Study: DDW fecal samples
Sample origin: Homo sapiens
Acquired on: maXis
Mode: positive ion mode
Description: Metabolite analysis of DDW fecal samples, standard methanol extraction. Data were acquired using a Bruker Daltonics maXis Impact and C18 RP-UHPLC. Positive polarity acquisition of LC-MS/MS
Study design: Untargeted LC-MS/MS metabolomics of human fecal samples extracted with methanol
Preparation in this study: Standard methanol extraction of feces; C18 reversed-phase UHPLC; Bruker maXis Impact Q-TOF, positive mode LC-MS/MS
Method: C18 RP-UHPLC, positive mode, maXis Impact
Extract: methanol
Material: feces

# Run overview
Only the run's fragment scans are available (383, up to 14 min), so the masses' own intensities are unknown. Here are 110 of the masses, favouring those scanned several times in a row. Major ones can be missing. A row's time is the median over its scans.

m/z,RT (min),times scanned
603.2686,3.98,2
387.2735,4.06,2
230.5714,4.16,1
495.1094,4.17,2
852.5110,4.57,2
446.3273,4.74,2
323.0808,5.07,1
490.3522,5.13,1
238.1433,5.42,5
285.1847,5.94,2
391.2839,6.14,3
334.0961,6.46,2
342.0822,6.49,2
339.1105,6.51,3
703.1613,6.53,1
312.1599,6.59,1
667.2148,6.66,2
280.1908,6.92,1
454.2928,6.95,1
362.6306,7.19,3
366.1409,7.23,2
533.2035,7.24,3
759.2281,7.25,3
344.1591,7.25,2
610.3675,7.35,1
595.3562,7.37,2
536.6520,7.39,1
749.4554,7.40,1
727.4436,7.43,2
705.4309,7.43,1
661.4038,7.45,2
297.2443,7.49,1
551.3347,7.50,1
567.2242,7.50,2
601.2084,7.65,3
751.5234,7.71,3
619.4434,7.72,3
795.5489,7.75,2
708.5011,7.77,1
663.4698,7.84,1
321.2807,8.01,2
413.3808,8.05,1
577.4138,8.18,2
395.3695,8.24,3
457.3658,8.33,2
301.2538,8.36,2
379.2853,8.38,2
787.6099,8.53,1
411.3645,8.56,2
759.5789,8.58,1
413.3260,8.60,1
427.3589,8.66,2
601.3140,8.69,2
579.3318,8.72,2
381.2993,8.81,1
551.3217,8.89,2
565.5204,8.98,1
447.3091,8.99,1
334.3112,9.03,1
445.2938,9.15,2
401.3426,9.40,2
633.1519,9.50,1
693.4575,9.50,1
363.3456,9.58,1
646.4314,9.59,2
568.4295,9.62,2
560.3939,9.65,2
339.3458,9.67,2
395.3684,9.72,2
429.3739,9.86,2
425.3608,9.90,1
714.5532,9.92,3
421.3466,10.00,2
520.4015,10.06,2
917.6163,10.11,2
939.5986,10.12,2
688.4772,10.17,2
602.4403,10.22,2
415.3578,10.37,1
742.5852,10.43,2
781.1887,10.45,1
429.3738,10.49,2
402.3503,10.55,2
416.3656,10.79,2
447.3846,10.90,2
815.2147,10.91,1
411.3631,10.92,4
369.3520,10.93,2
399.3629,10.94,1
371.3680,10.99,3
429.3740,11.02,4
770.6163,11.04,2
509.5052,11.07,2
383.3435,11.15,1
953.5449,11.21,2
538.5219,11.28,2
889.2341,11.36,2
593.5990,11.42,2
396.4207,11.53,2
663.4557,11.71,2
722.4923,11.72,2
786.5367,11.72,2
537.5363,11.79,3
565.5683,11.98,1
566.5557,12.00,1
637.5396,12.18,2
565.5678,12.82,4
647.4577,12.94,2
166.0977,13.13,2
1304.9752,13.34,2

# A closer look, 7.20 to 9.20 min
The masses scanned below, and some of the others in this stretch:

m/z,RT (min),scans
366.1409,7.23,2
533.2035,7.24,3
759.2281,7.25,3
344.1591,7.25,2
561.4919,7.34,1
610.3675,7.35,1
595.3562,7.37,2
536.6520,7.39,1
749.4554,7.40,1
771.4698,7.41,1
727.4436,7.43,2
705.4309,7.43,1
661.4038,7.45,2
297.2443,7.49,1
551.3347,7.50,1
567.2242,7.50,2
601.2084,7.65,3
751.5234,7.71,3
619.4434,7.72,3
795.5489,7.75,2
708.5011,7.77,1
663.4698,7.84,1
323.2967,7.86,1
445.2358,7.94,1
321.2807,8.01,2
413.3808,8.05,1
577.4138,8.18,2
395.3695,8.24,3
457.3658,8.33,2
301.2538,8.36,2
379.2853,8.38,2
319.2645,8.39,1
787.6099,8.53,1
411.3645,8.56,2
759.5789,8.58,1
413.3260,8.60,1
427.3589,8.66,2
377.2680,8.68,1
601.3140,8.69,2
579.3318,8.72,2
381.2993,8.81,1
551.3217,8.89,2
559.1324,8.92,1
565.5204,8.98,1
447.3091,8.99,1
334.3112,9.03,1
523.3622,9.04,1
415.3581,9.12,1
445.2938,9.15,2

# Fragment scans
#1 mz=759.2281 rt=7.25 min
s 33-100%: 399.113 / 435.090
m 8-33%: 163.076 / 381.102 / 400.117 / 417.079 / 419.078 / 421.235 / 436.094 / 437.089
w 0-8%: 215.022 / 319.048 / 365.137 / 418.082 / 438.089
Tentative formulas, best first: C32H43N2O17S+ 0.09. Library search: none.

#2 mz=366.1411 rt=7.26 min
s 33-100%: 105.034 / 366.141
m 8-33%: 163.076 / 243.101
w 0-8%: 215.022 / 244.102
No formula scored well. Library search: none.

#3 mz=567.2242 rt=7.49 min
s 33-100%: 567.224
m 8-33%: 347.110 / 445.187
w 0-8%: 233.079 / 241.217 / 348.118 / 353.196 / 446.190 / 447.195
Ion C29H36NaO10+, likely [M+Na]+ of C29H36O10; structure open. This scan alone may not settle the call. (p = 0.76).
Annotated peaks: m/z 567.224 precursor | m/z 241.217 C15H29O2+

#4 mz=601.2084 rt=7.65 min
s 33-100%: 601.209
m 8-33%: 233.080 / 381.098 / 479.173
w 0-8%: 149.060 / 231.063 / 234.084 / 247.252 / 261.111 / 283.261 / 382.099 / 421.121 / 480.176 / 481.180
Best ion formula, uncertain: C32H34NaO10+. This ion alone may not settle the call. (p = 0.54).
Annotated peaks: m/z 601.209 precursor | m/z 479.173 C27H27O8+ | m/z 149.060 C9H9O2+

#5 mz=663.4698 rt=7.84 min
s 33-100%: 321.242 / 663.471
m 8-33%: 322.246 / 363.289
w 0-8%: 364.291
Ion C33H68NaO11+, likely [M+Na]+ of C33H68O11; structure open. This ion alone may not settle the call. (p = 0.78)

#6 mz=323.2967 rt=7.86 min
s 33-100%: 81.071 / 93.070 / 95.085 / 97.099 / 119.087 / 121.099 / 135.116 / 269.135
Best ion formula, uncertain: C21H39O2+. (p = 0.85).
Annotated peaks: m/z 135.116 C10H15+ | m/z 119.087 C9H11+ | m/z 95.085 C7H11+ | m/z 93.070 C7H9+ | m/z 81.071 C6H9+

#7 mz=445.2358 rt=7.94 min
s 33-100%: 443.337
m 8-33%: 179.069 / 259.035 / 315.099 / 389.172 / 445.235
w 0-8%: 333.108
Best ion formula, uncertain: C20H39NaO7P+. Much of the strong signal is not assigned to this ion.

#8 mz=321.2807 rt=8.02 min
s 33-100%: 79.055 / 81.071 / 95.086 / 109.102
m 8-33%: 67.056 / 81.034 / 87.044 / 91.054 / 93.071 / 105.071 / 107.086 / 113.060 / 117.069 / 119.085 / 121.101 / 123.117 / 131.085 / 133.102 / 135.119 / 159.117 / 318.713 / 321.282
The ion is C21H37O2+. (p = 1.00).
Annotated peaks: m/z 321.282 precursor | m/z 159.117 C12H15+ | m/z 133.102 C10H13+ | m/z 131.085 C10H11+ | m/z 123.117 C9H15+ | m/z 121.101 C9H13+ | m/z 119.085 C9H11+ | m/z 117.069 C9H9+ | m/z 113.060 C6H9O2+ | m/z 109.102 C8H13+ | m/z 107.086 C8H11+ | m/z 105.071 C8H9+ | m/z 95.086 C7H11+ | m/z 93.071 C7H9+ | m/z 91.054 C7H7+ | m/z 87.044 C4H7O2+ | m/z 81.071 C6H9+ | m/z 81.034 C5H5O+ | m/z 79.055 C6H7+ | m/z 67.056 C5H7+
Chance of each structure for C21H38O3 [M+H-H2O]+: 1,2-dihydroxyhenicosa-12,15-dien-4-one, CCCCCC=CCC=CCCCCCCCC(=O)CC(O)CO 0.10 | none of these 0.90

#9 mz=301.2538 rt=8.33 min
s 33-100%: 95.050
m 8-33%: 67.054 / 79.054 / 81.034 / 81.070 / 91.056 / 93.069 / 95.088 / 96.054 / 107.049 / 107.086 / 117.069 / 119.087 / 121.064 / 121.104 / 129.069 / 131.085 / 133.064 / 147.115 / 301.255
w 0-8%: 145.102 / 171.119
The ion is C21H33O+. (p = 0.99).
Annotated peaks: m/z 301.255 precursor | m/z 147.115 C11H15+ | m/z 145.102 C11H13+ | m/z 133.064 C9H9O+ | m/z 131.085 C10H11+ | m/z 129.069 C10H9+ | m/z 121.064 C8H9O+ | m/z 119.087 C9H11+ | m/z 117.069 C9H9+ | m/z 107.086 C8H11+ | m/z 107.049 C7H7O+ | m/z 95.050 C6H7O+ | m/z 93.069 C7H9+ | m/z 91.056 C7H7+ | m/z 81.070 C6H9+ | m/z 81.034 C5H5O+ | m/z 79.054 C6H7+ | m/z 67.054 C5H7+
Chance of each structure: 2-[(1E,8Z,11Z)-heptadeca-1,8,11-trienyl]furan, CCCCCC=CCC=CCCCCCC=Cc1ccco1 as [M+H]+ 0.44 | 1,4-Epoxy-16-hydroxyheneicos-1,3,12,14-tetraene, CCCCCC(O)C=CC=CCCCCCCCc1ccco1 as [M+H-H2O]+ 0.09 | none of these 0.47

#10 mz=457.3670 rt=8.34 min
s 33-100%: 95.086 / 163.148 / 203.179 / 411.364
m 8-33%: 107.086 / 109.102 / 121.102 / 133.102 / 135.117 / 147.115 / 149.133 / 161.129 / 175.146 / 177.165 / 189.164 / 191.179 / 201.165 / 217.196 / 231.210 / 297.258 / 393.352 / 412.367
Ion C30H49O3+, likely [M+H]+ of C30H48O3; structure open. (p = 0.95). Class: Prenol lipids.
Annotated peaks: m/z 411.364 C29H47O+ | m/z 393.352 C29H45+ | m/z 297.258 C22H33+ | m/z 231.210 C17H27+ | m/z 217.196 C16H25+ | m/z 203.179 C15H23+ | m/z 201.165 C15H21+ | m/z 191.179 C14H23+ | m/z 189.164 C14H21+ | m/z 177.165 C13H21+ | m/z 175.146 C13H19+ | m/z 163.148 C12H19+ | m/z 149.133 C11H17+ | m/z 147.115 C11H15+ | m/z 135.117 C10H15+ | m/z 133.102 C10H13+ | m/z 121.102 C9H13+ | m/z 109.102 C8H13+ | m/z 107.086 C8H11+ | m/z 95.086 C7H11+

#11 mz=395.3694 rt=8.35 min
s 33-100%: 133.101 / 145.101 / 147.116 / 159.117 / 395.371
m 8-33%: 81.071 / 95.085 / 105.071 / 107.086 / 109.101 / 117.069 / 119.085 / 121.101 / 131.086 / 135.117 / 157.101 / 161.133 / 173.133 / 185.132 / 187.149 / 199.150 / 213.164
Best ion formula, uncertain: C29H47+. (p = 0.88). Class: Steroids and steroid derivatives.
Annotated peaks: m/z 395.371 precursor | m/z 213.164 C16H21+ | m/z 199.150 C15H19+ | m/z 187.149 C14H19+ | m/z 185.132 C14H17+ | m/z 173.133 C13H17+ | m/z 161.133 C12H17+ | m/z 159.117 C12H15+ | m/z 157.101 C12H13+ | m/z 147.116 C11H15+ | m/z 145.101 C11H13+ | m/z 135.117 C10H15+ | m/z 133.101 C10H13+ | m/z 131.086 C10H11+ | m/z 121.101 C9H13+ | m/z 119.085 C9H11+ | m/z 117.069 C9H9+ | m/z 109.101 C8H13+ | m/z 107.086 C8H11+ | m/z 105.071 C8H9+ | m/z 95.085 C7H11+ | m/z 81.071 C6H9+
Chance of each structure: Ikshusterol, CCC(CCC(C)C1CCC2C3C(O)C=C4CC(O)CCC4(C)C3CCC12C)C(C)C as [M+H-2H2O]+ 0.19 | Stigmast-4-ene-3,6-diol, CCC(CCC(C)C1CCC2C3CC(O)C4=CC(O)CCC4(C)C3CCC12C)C(C)C as [M+H-2H2O]+ 0.04 | CCC(CCC(C)C1CCC2C3C=CC4=CC=CCC4(C)C3CCC12C)C(C)C as [M+H]+ 0.04 | none of these 0.73

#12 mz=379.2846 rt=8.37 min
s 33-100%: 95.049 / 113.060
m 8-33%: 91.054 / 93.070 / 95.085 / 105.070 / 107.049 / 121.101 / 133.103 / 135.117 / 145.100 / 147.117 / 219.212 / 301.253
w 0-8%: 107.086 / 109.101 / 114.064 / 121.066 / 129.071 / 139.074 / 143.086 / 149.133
Ion C23H39O4+, likely [M+H]+ of C23H38O4; structure open. (p = 0.71).
Annotated peaks: m/z 301.253 C21H33O+ | m/z 219.212 C16H27+ | m/z 149.133 C11H17+ | m/z 147.117 C11H15+ | m/z 145.100 C11H13+ | m/z 143.086 C11H11+ | m/z 139.074 C8H11O2+ | m/z 135.117 C10H15+ | m/z 133.103 C10H13+ | m/z 129.071 C10H9+ | m/z 121.101 C9H13+ | m/z 121.066 C8H9O+ | m/z 113.060 C6H9O2+ | m/z 109.101 C8H13+ | m/z 107.086 C8H11+ | m/z 107.049 C7H7O+ | m/z 105.070 C8H9+ | m/z 95.085 C7H11+ | m/z 95.049 C6H7O+ | m/z 93.070 C7H9+ | m/z 91.054 C7H7+
Chance of each structure for C23H38O4 [M+H]+: Persenone A, CCCCCC=CCC=CCCCCCC=CC(=O)CC(O)COC(C)=O 0.49 | none of these 0.51

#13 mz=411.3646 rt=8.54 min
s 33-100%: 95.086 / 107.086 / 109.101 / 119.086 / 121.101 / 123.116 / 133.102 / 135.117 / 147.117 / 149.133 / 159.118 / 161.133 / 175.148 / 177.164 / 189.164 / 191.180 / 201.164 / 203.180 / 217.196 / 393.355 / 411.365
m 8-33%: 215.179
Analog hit: Soyaspongenol C | CC1(C)C=CC2(C)CCC3(C)C(=CCC4C5(C)CCC(O)C(C)(CO)C5CCC43C)C2C1 | [M+H]+ | delta -30.0106 | -CH2O. (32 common, 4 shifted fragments) Likely C29H46O, observed as [M+H]+. Treat the relationship as a lead only.
Annotated peaks: m/z 411.365 precursor | m/z 393.355 C29H45+ | m/z 217.196 C16H25+ | m/z 215.179 C16H23+ | m/z 203.180 C15H23+ | m/z 201.164 C15H21+ | m/z 191.180 C14H23+ | m/z 189.164 C14H21+ | m/z 177.164 C13H21+ | m/z 175.148 C13H19+ | m/z 161.133 C12H17+ | m/z 159.118 C12H15+ | m/z 149.133 C11H17+ | m/z 147.117 C11H15+ | m/z 135.117 C10H15+ | m/z 133.102 C10H13+ | m/z 123.116 C9H15+ | m/z 121.101 C9H13+ | m/z 119.086 C9H11+ | m/z 109.101 C8H13+ | m/z 107.086 C8H11+ | m/z 95.086 C7H11+

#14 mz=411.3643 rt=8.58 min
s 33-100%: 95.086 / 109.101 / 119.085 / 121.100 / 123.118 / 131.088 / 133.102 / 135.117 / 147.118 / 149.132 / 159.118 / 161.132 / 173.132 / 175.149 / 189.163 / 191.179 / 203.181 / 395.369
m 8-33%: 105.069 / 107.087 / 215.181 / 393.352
Ion C29H47O+, likely [M+H]+ of C29H46O; structure open. (p = 0.81).
Annotated peaks: m/z 393.352 C29H45+ | m/z 215.181 C16H23+ | m/z 203.181 C15H23+ | m/z 191.179 C14H23+ | m/z 189.163 C14H21+ | m/z 175.149 C13H19+ | m/z 173.132 C13H17+ | m/z 161.132 C12H17+ | m/z 159.118 C12H15+ | m/z 149.132 C11H17+ | m/z 147.118 C11H15+ | m/z 135.117 C10H15+ | m/z 133.102 C10H13+ | m/z 123.118 C9H15+ | m/z 121.100 C9H13+ | m/z 119.085 C9H11+ | m/z 109.101 C8H13+ | m/z 105.069 C8H9+ | m/z 95.086 C7H11+
Chance of each structure for C29H46O [M+H]+: CC1(C)CCC2CCC3(C)C(=CCC4C5(C)CCC(=O)C(C)(C)C5CCC43C)C2C1 0.29 | CC1CCC2(C)CCC3(C)C(=CCC4C5(C)CCC(=O)C(C)C5CCC43C)C2C1C 0.03 | none of these 0.68

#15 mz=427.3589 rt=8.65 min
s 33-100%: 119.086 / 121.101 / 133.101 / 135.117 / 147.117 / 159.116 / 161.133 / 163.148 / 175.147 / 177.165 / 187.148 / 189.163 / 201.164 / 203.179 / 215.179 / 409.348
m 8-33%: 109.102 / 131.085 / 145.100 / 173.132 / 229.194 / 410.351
The ion is C29H47O2+. (p = 1.00).
Annotated peaks: m/z 409.348 C29H45O+ | m/z 229.194 C17H25+ | m/z 215.179 C16H23+ | m/z 203.179 C15H23+ | m/z 201.164 C15H21+ | m/z 189.163 C14H21+ | m/z 187.148 C14H19+ | m/z 177.165 C13H21+ | m/z 175.147 C13H19+ | m/z 173.132 C13H17+ | m/z 163.148 C12H19+ | m/z 161.133 C12H17+ | m/z 159.116 C12H15+ | m/z 147.117 C11H15+ | m/z 145.100 C11H13+ | m/z 135.117 C10H15+ | m/z 133.101 C10H13+ | m/z 131.085 C10H11+ | m/z 121.101 C9H13+ | m/z 119.086 C9H11+ | m/z 109.102 C8H13+

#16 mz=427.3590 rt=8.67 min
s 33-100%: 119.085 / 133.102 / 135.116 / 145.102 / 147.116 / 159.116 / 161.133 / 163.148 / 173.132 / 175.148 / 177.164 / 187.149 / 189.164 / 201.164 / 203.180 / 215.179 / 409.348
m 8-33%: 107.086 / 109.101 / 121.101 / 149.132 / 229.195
The ion is C29H47O2+. (p = 1.00).
Annotated peaks: m/z 409.348 C29H45O+ | m/z 229.195 C17H25+ | m/z 215.179 C16H23+ | m/z 203.180 C15H23+ | m/z 201.164 C15H21+ | m/z 189.164 C14H21+ | m/z 187.149 C14H19+ | m/z 177.164 C13H21+ | m/z 175.148 C13H19+ | m/z 173.132 C13H17+ | m/z 163.148 C12H19+ | m/z 161.133 C12H17+ | m/z 159.116 C12H15+ | m/z 149.132 C11H17+ | m/z 147.116 C11H15+ | m/z 145.102 C11H13+ | m/z 135.116 C10H15+ | m/z 133.102 C10H13+ | m/z 121.101 C9H13+ | m/z 119.085 C9H11+ | m/z 109.101 C8H13+ | m/z 107.086 C8H11+

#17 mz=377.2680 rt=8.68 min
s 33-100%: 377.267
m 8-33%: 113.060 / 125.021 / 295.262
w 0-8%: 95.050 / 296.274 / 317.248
Best ion formula, uncertain: C21H38NaO4+. (p = 0.56).
Annotated peaks: m/z 377.267 precursor | m/z 125.021 C4H6NaO3+ | m/z 113.060 C6H9O2+ | m/z 95.050 C6H7O+
Chance of each structure for C21H38O4 [M+Na]+: CCCCCCC=CCCCCCCCC(=O)CC(O)COC(C)=O (in silico) 0.13 | none of these 0.87

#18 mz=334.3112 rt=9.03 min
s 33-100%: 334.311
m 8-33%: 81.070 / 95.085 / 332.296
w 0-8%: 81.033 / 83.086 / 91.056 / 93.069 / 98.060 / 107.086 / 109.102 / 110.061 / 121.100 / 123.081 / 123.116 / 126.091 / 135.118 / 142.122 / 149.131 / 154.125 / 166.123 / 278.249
Best ion formula, uncertain: C22H40NO+. (p = 0.80).
Annotated peaks: m/z 334.311 precursor | m/z 278.249 C18H32NO+ | m/z 166.123 C10H16NO+ | m/z 149.131 C11H17+ | m/z 142.122 C8H16NO+ | m/z 135.118 C10H15+ | m/z 126.091 C7H12NO+ | m/z 123.116 C9H15+ | m/z 123.081 C8H11O+ | m/z 121.100 C9H13+ | m/z 110.061 C6H8NO+ | m/z 109.102 C8H13+ | m/z 107.086 C8H11+ | m/z 98.060 C5H8NO+ | m/z 95.085 C7H11+ | m/z 93.069 C7H9+ | m/z 91.056 C7H7+ | m/z 83.086 C6H11+ | m/z 81.070 C6H9+ | m/z 81.033 C5H5O+

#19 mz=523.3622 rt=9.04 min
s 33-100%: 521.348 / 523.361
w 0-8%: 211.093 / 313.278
Best ion formula, uncertain: C28H52NaO7+.

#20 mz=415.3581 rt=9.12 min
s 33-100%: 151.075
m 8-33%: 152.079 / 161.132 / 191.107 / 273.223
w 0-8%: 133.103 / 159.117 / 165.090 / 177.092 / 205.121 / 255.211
Best ion formula, uncertain: C28H47O2+. (p = 0.87). Class: Prenol lipids.
Annotated peaks: m/z 273.223 C19H29O+ | m/z 255.211 C19H27+ | m/z 191.107 C12H15O2+ | m/z 177.092 C11H13O2+ | m/z 165.090 C10H13O2+ | m/z 161.132 C12H17+ | m/z 151.075 C9H11O2+
Chance of each structure for C28H46O2 [M+H]+: CC(C)=CCCC(C)CCCC(C)CCCC1(C)CCc2cc(O)c(C)c(C)c2O1 0.16 | CC(C)=CCCC(C)CCCC(C)CCCC1(C)CCc2c(C)c(O)cc(C)c2O1 0.13 | none of these 0.71

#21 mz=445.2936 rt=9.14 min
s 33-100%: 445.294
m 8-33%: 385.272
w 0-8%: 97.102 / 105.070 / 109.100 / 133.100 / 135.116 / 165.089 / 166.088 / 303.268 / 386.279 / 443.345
Neutral losses: C2H4O2 to 385.272. Small ions: 97.102 C7H13+. Tentative formulas, best first: C27H41O5+ 0.43. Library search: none.

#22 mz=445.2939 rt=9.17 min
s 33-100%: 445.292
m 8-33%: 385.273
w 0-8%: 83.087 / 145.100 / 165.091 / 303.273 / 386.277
Best ion formula, uncertain: C25H42NaO5+. (p = 0.50).
Annotated peaks: m/z 445.292 precursor | m/z 165.091 C10H13O2+ | m/z 83.087 C6H11+

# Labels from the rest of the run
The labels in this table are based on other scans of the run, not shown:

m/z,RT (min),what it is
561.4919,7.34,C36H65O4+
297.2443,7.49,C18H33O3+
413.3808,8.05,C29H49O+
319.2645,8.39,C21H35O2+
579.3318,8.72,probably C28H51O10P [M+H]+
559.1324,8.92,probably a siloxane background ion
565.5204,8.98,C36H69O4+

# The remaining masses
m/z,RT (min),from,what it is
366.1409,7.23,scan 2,unknown
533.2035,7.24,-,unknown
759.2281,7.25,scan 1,unknown
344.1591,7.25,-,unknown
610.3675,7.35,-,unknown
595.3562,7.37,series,"likely an ethoxylated polymer, one of a series with steps of C2H4O"
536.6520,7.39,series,"likely an ethoxylated polymer, one of a series with steps of C2H4O"
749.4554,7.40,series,"likely an ethoxylated polymer, one of a series with steps of C2H4O"
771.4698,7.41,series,"likely an ethoxylated polymer, one of a series with steps of C2H4O"
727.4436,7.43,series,"likely an ethoxylated polymer, one of a series with steps of C2H4O"
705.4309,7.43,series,"likely an ethoxylated polymer, one of a series with steps of C2H4O"
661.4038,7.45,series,"likely an ethoxylated polymer, one of a series with steps of C2H4O"
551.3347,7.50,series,"likely an ethoxylated polymer, one of a series with steps of C2H4O"
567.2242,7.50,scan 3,probably C29H36O10 [M+Na]+
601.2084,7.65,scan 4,tentatively C32H34NaO10+
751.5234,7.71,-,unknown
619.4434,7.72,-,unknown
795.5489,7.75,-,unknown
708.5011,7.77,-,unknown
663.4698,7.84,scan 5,probably C33H68O11 [M+Na]+
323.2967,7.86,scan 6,tentatively C21H39O2+
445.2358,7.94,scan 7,tentatively C20H39NaO7P+ (the spectrum may be mixed)
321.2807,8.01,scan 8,C21H37O2+
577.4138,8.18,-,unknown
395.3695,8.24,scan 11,tentatively C29H47+
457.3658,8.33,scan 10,probably C30H48O3 [M+H]+
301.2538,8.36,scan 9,C21H33O+
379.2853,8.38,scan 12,probably C23H38O4 [M+H]+
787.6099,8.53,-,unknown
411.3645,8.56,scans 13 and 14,probably C29H46O [M+H]+
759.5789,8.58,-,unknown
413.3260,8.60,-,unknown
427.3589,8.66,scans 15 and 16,C29H47O2+
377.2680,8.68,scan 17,tentatively C21H38NaO4+
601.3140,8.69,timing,probably [M+Na]+ of the molecule that gives 579.3318 (C28H51O10P)
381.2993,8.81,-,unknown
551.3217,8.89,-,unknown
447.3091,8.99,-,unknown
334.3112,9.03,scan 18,tentatively C22H40NO+
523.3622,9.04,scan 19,tentatively C28H52NaO7+
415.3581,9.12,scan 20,tentatively C28H47O2+
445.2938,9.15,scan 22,tentatively C25H42NaO5+

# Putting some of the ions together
- At 8.72 min, 2 masses probably come from one molecule, C28H51O10P: 579.3318 [M+H]+ and 601.3140 [M+Na]+.